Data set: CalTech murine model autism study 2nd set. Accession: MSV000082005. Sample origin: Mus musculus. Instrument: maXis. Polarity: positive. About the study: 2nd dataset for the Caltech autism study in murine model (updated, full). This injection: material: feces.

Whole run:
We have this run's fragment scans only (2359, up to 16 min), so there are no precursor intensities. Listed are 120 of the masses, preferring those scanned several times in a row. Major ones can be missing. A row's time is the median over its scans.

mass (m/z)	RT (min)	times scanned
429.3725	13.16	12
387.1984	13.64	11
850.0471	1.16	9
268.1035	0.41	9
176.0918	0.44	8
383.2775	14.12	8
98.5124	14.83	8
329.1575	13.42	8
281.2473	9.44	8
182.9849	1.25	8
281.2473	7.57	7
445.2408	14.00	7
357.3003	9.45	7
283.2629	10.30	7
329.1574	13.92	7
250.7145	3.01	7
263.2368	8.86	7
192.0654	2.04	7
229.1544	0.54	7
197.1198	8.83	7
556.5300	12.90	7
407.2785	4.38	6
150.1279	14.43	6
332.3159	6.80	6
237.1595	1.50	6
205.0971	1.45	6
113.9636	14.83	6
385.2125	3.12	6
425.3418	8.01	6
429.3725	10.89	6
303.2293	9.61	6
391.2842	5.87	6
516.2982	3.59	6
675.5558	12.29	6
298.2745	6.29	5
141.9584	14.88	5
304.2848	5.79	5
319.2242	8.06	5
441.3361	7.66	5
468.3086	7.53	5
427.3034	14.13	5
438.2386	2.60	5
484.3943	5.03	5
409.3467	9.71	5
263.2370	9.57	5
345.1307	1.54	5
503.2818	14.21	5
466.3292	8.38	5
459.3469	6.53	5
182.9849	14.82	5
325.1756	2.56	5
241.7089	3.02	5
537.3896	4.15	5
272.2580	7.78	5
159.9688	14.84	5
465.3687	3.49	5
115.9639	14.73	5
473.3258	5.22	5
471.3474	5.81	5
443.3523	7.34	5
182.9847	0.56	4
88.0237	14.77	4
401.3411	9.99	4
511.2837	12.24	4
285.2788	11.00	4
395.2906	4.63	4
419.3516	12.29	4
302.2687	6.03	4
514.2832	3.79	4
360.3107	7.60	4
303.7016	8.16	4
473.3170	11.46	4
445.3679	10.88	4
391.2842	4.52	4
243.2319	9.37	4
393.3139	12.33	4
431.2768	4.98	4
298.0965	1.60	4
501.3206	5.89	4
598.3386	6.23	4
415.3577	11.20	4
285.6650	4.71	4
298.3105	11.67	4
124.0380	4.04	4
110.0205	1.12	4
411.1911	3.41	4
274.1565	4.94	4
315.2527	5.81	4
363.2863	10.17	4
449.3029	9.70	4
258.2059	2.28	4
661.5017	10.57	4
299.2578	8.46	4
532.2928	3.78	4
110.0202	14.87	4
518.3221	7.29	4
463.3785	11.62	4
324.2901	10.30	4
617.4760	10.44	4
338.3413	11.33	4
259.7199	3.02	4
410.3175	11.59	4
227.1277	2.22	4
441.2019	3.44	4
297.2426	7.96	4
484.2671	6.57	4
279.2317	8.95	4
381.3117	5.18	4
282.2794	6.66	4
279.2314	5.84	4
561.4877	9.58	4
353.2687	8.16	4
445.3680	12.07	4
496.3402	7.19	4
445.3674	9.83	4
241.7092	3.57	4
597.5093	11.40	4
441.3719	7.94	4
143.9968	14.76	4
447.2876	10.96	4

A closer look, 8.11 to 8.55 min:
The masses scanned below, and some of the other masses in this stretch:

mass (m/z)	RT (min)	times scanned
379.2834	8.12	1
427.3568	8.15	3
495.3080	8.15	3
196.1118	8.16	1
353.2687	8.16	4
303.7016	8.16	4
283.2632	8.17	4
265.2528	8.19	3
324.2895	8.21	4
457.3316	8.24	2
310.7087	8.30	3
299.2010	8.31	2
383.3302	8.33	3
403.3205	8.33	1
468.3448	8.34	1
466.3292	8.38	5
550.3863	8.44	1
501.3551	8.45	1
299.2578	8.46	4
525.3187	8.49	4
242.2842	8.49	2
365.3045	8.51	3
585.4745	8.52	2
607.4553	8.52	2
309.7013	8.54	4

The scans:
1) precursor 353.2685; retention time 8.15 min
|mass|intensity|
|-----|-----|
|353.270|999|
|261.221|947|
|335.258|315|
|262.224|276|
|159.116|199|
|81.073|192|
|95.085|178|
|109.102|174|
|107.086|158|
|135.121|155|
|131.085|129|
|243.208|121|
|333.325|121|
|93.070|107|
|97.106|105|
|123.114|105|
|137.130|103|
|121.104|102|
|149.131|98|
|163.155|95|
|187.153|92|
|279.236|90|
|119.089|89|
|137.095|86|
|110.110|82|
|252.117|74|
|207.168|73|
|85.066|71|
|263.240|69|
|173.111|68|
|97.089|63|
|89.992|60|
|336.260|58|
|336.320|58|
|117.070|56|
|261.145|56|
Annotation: Ion formula C21H37O4+; adduct and structure open. Confidence 1.00.
Fragment ions: 93.070 = C7H9+; 95.085 = C7H11+; 107.086 = C8H11+; 117.070 = C9H9+; 131.085 = C10H11+; 137.095 = C9H13O+; 159.116 = C12H15+; 261.221 = C18H29O+ loss of C3H8O3; 335.258 = C21H35O3+ loss of H2O; 353.270 = C21H37O4+ (precursor)

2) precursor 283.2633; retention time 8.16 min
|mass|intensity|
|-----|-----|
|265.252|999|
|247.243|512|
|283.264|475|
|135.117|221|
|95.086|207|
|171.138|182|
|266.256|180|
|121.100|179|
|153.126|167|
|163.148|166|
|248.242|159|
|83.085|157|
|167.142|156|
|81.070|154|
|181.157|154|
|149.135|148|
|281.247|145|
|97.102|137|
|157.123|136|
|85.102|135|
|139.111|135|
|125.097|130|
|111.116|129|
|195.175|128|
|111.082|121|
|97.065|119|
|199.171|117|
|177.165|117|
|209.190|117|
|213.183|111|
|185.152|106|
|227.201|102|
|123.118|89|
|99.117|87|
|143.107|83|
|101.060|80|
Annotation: Ion formula C18H35O2+; adduct and structure open. Confidence 1.00.
Fragment ions: 81.070 = C6H9+; 83.085 = C6H11+; 85.102 = C6H13+; 95.086 = C7H11+; 97.065 = C6H9O+; 97.102 = C7H13+; 99.117 = C7H15+; 101.060 = C5H9O2+; 111.116 = C8H15+; 121.100 = C9H13+; 123.118 = C9H15+; 135.117 = C10H15+; 139.111 = C9H15O+; 143.107 = C8H15O2+; 153.126 = C10H17O+; 157.123 = C9H17O2+; 171.138 = C10H19O2+; 209.190 = C14H25O+ loss of C4H10O; 227.201 = C14H27O2+ loss of C4H8; 247.243 = C18H31+ loss of 2 H2O; 265.252 = C18H33O+ loss of H2O; 283.264 = C18H35O2+ (precursor)

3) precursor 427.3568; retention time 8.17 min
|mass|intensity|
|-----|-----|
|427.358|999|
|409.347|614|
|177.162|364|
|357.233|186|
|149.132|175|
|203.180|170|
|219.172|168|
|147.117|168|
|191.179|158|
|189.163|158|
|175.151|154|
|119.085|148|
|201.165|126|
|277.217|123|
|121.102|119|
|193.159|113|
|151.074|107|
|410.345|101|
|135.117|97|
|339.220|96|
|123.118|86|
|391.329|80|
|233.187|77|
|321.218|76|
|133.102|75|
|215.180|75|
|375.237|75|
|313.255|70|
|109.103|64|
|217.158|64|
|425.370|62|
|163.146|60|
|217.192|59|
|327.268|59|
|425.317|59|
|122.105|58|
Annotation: Ion formula C29H47O2+; adduct and structure open. Confidence 0.99.
Structure candidates for C29H46O2 [M+H]+, most likely first: 0.13 CC(C)=CC(=O)CC(C)C1CCC2C3CC=C4C(C)(C)C(O)CCC4(C)C3CCC12C; 0.04 CC(C)=CCCC(C)C1CCC2C3CC=C4CC(CC(=O)O)CCC4(C)C3CCC12C; 0.03 CC1C(O)CCC2(C)C1CCC1(C)C2CC=C2C3CC(C)(C)CCC3(C=O)CCC21C; 0.80 other
Fragment ions: 119.085 = C9H11+; 121.102 = C9H13+; 123.118 = C9H15+; 133.102 = C10H13+; 135.117 = C10H15+; 147.117 = C11H15+; 149.132 = C11H17+; 191.179 = C14H23+; 193.159 = C13H21O+; 203.180 = C15H23+; 215.180 = C16H23+; 217.158 = C15H21O+; 277.217 = C18H29O2+; 327.268 = C23H35O+; 409.347 = C29H45O+ loss of H2O; 427.358 = C29H47O2+ (precursor)

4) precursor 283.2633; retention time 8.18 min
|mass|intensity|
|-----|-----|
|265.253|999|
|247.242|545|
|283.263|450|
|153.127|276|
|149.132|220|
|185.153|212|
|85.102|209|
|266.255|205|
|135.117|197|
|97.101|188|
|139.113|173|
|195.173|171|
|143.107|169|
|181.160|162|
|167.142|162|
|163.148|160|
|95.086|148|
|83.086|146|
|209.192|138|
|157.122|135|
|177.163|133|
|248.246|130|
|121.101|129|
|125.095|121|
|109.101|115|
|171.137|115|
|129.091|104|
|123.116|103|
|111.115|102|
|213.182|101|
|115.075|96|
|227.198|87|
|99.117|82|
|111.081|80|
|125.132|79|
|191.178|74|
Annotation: Ion formula C18H35O2+; adduct and structure open. Confidence 1.00.
Fragment ions: 83.086 = C6H11+; 95.086 = C7H11+; 97.101 = C7H13+; 99.117 = C7H15+; 109.101 = C8H13+; 111.081 = C7H11O+; 115.075 = C6H11O2+; 121.101 = C9H13+; 123.116 = C9H15+; 125.095 = C8H13O+; 125.132 = C9H17+; 129.091 = C7H13O2+; 135.117 = C10H15+; 139.113 = C9H15O+; 143.107 = C8H15O2+; 149.132 = C11H17+; 153.127 = C10H17O+; 157.122 = C9H17O2+; 167.142 = C11H19O+; 171.137 = C10H19O2+; 185.153 = C11H21O2+ loss of C7H14; 247.242 = C18H31+ loss of 2 H2O; 265.253 = C18H33O+ loss of H2O; 283.263 = C18H35O2+ (precursor)

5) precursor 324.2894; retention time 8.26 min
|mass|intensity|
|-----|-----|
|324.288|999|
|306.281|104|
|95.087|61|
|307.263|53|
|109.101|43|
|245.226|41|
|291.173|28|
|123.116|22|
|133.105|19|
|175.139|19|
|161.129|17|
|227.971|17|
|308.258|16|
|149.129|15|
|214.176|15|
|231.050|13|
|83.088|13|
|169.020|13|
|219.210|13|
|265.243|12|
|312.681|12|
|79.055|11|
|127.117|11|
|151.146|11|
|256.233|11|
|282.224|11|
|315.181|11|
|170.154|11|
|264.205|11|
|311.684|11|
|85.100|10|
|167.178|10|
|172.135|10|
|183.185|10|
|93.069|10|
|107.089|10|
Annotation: Losses from the precursor: NH3 to 307.263. By mass alone: 170.154 C10H20NO+, 123.116 C9H15+, 109.101 C8H13+. No formula scored well. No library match.

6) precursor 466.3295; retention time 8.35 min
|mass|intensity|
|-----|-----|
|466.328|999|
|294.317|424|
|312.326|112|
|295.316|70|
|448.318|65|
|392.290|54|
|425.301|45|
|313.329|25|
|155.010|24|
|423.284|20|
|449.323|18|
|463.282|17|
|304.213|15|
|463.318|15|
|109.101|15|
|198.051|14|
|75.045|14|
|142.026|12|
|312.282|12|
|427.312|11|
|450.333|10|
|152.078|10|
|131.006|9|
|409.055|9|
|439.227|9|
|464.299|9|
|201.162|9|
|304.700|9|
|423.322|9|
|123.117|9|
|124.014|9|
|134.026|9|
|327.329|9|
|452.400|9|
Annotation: Ion formula C23H49NO6P+; adduct and structure open. A better scan would help confirm this.

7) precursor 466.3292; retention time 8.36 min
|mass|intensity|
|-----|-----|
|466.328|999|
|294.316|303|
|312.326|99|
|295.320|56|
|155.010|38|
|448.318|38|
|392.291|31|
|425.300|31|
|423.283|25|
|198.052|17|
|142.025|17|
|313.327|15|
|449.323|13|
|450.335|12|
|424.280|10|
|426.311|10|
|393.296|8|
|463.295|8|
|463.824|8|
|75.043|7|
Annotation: Ion C23H49NO6P+, likely [M+H]+ of C23H48NO6P; structure open. Confidence 0.96.
Structure candidates for C23H48NO6P [M+H]+, most likely first: 0.09 CCCCCCCCC=CCCCCCCCCNCCOP(=O)(O)OCC(O)CO (in silico); 0.91 other
Fragment ions: 155.010 = C3H8O5P+; 198.052 = C5H13NO5P+; 294.316 = C20H40N+; 312.326 = C20H42NO+; 392.291 = C20H43NO4P+ loss of C3H6O2; 448.318 = C23H47NO5P+ loss of H2O; 466.328 = C23H49NO6P+ (precursor)

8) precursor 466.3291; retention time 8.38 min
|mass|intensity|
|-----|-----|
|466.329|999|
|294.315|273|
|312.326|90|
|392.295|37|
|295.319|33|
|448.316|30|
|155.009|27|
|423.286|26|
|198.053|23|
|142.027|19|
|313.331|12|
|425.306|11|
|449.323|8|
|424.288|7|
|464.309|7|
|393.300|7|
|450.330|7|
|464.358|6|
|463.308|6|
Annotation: Ion C23H49NO6P+, likely [M+H]+ of C23H48NO6P; structure open. Confidence 0.95. Likely class: Glycerophospholipids.
Fragment ions: 142.027 = C2H9NO4P+; 155.009 = C3H8O5P+; 198.053 = C5H13NO5P+; 294.315 = C20H40N+; 312.326 = C20H42NO+; 423.286 = C21H44O6P+ loss of C2H5N; 466.329 = C23H49NO6P+ (precursor)

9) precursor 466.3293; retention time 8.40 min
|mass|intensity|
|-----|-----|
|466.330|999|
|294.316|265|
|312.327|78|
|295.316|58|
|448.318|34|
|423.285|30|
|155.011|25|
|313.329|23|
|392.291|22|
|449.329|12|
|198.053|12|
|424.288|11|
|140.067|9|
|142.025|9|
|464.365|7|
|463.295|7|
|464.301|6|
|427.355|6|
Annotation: Ion C23H49NO6P+, likely [M+H]+ of C23H48NO6P; structure open. Confidence 0.96. Likely class: Glycerophospholipids.
Structure candidates for C23H48NO6P [M+H]+, most likely first: 0.09 CCCCCCCCC=CCCCCCCCCNCCOP(=O)(O)OCC(O)CO (in silico); 0.91 other
Fragment ions: 155.011 = C3H8O5P+; 198.053 = C5H13NO5P+; 294.316 = C20H40N+; 312.327 = C20H42NO+; 448.318 = C23H47NO5P+ loss of H2O; 466.330 = C23H49NO6P+ (precursor)

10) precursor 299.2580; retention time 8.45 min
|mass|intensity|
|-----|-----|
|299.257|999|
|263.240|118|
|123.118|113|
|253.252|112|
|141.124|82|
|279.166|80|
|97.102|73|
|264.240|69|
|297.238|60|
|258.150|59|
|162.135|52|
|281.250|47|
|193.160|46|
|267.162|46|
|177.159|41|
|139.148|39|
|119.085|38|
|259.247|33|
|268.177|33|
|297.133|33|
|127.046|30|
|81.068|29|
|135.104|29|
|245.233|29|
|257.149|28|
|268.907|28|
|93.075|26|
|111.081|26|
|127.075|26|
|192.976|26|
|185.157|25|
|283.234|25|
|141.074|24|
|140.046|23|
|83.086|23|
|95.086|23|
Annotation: Ion formula C18H35O3+; adduct and structure open.

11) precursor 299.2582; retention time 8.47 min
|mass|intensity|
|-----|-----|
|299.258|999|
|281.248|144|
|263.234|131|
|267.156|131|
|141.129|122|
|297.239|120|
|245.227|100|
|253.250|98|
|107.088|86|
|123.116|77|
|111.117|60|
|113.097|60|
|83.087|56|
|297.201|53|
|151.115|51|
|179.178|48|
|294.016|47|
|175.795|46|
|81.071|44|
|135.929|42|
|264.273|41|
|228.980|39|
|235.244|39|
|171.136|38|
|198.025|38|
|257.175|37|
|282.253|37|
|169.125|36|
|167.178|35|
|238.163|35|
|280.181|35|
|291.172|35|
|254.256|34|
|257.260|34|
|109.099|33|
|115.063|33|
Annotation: Ion formula C18H35O3+; adduct and structure open.

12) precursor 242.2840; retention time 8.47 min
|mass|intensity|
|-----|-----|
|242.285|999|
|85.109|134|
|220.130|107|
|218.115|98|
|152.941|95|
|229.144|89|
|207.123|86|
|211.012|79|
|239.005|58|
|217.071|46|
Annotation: Ion formula C16H36N+; adduct and structure open.

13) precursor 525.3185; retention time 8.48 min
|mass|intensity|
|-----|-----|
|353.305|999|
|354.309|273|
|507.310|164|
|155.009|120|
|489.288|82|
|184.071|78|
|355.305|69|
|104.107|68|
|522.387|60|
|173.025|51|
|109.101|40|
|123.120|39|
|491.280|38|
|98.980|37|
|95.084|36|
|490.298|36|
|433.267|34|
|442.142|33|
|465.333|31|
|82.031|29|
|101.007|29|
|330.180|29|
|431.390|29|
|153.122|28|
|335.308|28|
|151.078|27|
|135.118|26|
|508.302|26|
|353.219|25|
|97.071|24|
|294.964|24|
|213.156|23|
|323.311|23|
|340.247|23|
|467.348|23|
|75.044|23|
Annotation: Ion C25H50O9P+, likely [M+H]+ of C25H49O9P; structure open. A better scan would help confirm this. Confidence 0.91.
Fragment ions: 109.101 = C8H13+; 353.305 = C22H41O3+; 507.310 = C25H48O8P+ loss of H2O

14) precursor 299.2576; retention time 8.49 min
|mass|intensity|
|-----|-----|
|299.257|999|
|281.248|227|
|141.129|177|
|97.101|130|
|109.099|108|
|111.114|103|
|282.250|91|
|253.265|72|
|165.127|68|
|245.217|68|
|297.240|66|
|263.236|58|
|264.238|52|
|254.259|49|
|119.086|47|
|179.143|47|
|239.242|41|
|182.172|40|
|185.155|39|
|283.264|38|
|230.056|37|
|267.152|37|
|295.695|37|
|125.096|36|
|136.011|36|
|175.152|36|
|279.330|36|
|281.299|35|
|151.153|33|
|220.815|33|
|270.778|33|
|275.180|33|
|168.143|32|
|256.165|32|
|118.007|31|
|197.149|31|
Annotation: Ion formula C18H35O3+; adduct and structure open.

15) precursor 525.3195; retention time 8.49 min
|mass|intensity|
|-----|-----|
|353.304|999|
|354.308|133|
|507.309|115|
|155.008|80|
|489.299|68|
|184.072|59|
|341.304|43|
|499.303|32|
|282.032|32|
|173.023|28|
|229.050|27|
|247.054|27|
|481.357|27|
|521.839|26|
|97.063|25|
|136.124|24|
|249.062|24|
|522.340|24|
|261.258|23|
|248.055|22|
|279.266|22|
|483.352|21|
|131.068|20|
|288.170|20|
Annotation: A weak lead: LPG 19:1, C25H49O9P, [M+H]+. Confidence 0.56.
Fragment ions: 341.304 = C21H41O3+; 353.304 = C22H41O3+; 489.299 = C25H46O7P+ loss of 2 H2O; 507.309 = C25H48O8P+ loss of H2O

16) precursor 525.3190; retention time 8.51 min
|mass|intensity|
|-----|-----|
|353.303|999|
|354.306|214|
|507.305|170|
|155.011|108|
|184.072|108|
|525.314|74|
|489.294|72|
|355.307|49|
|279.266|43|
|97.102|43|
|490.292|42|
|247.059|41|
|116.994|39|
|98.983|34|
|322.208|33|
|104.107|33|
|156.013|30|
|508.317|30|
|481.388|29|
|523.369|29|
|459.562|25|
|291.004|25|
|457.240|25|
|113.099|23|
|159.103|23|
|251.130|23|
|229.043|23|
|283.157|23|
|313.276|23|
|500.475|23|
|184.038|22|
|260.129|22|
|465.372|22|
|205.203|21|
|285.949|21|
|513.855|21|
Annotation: Ion formula C25H50O9P+; adduct and structure open. A better scan would help confirm this.

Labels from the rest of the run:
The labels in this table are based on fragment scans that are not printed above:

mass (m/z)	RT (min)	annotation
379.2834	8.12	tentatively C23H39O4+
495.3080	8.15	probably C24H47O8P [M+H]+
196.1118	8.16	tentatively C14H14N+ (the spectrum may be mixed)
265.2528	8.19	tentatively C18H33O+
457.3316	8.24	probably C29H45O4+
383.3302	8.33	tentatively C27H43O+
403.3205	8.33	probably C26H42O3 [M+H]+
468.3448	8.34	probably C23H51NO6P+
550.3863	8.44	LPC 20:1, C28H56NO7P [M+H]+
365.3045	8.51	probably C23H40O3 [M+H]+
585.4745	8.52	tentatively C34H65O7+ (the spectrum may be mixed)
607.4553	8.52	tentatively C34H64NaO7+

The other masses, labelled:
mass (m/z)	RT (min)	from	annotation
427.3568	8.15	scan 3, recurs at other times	C29H47O2+ (perhaps background, or a peak's tail)
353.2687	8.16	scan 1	C21H37O4+
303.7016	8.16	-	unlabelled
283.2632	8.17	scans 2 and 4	C18H35O2+
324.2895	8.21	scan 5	unlabelled
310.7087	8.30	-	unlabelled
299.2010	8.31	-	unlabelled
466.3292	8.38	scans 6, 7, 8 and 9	probably C23H48NO6P [M+H]+
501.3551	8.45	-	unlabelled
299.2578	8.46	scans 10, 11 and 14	probably C18H35O3+
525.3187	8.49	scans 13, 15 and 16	tentatively LPG 19:1, C25H49O9P [M+H]+
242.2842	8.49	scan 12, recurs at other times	probably C16H36N+ (perhaps background, or a peak's tail)
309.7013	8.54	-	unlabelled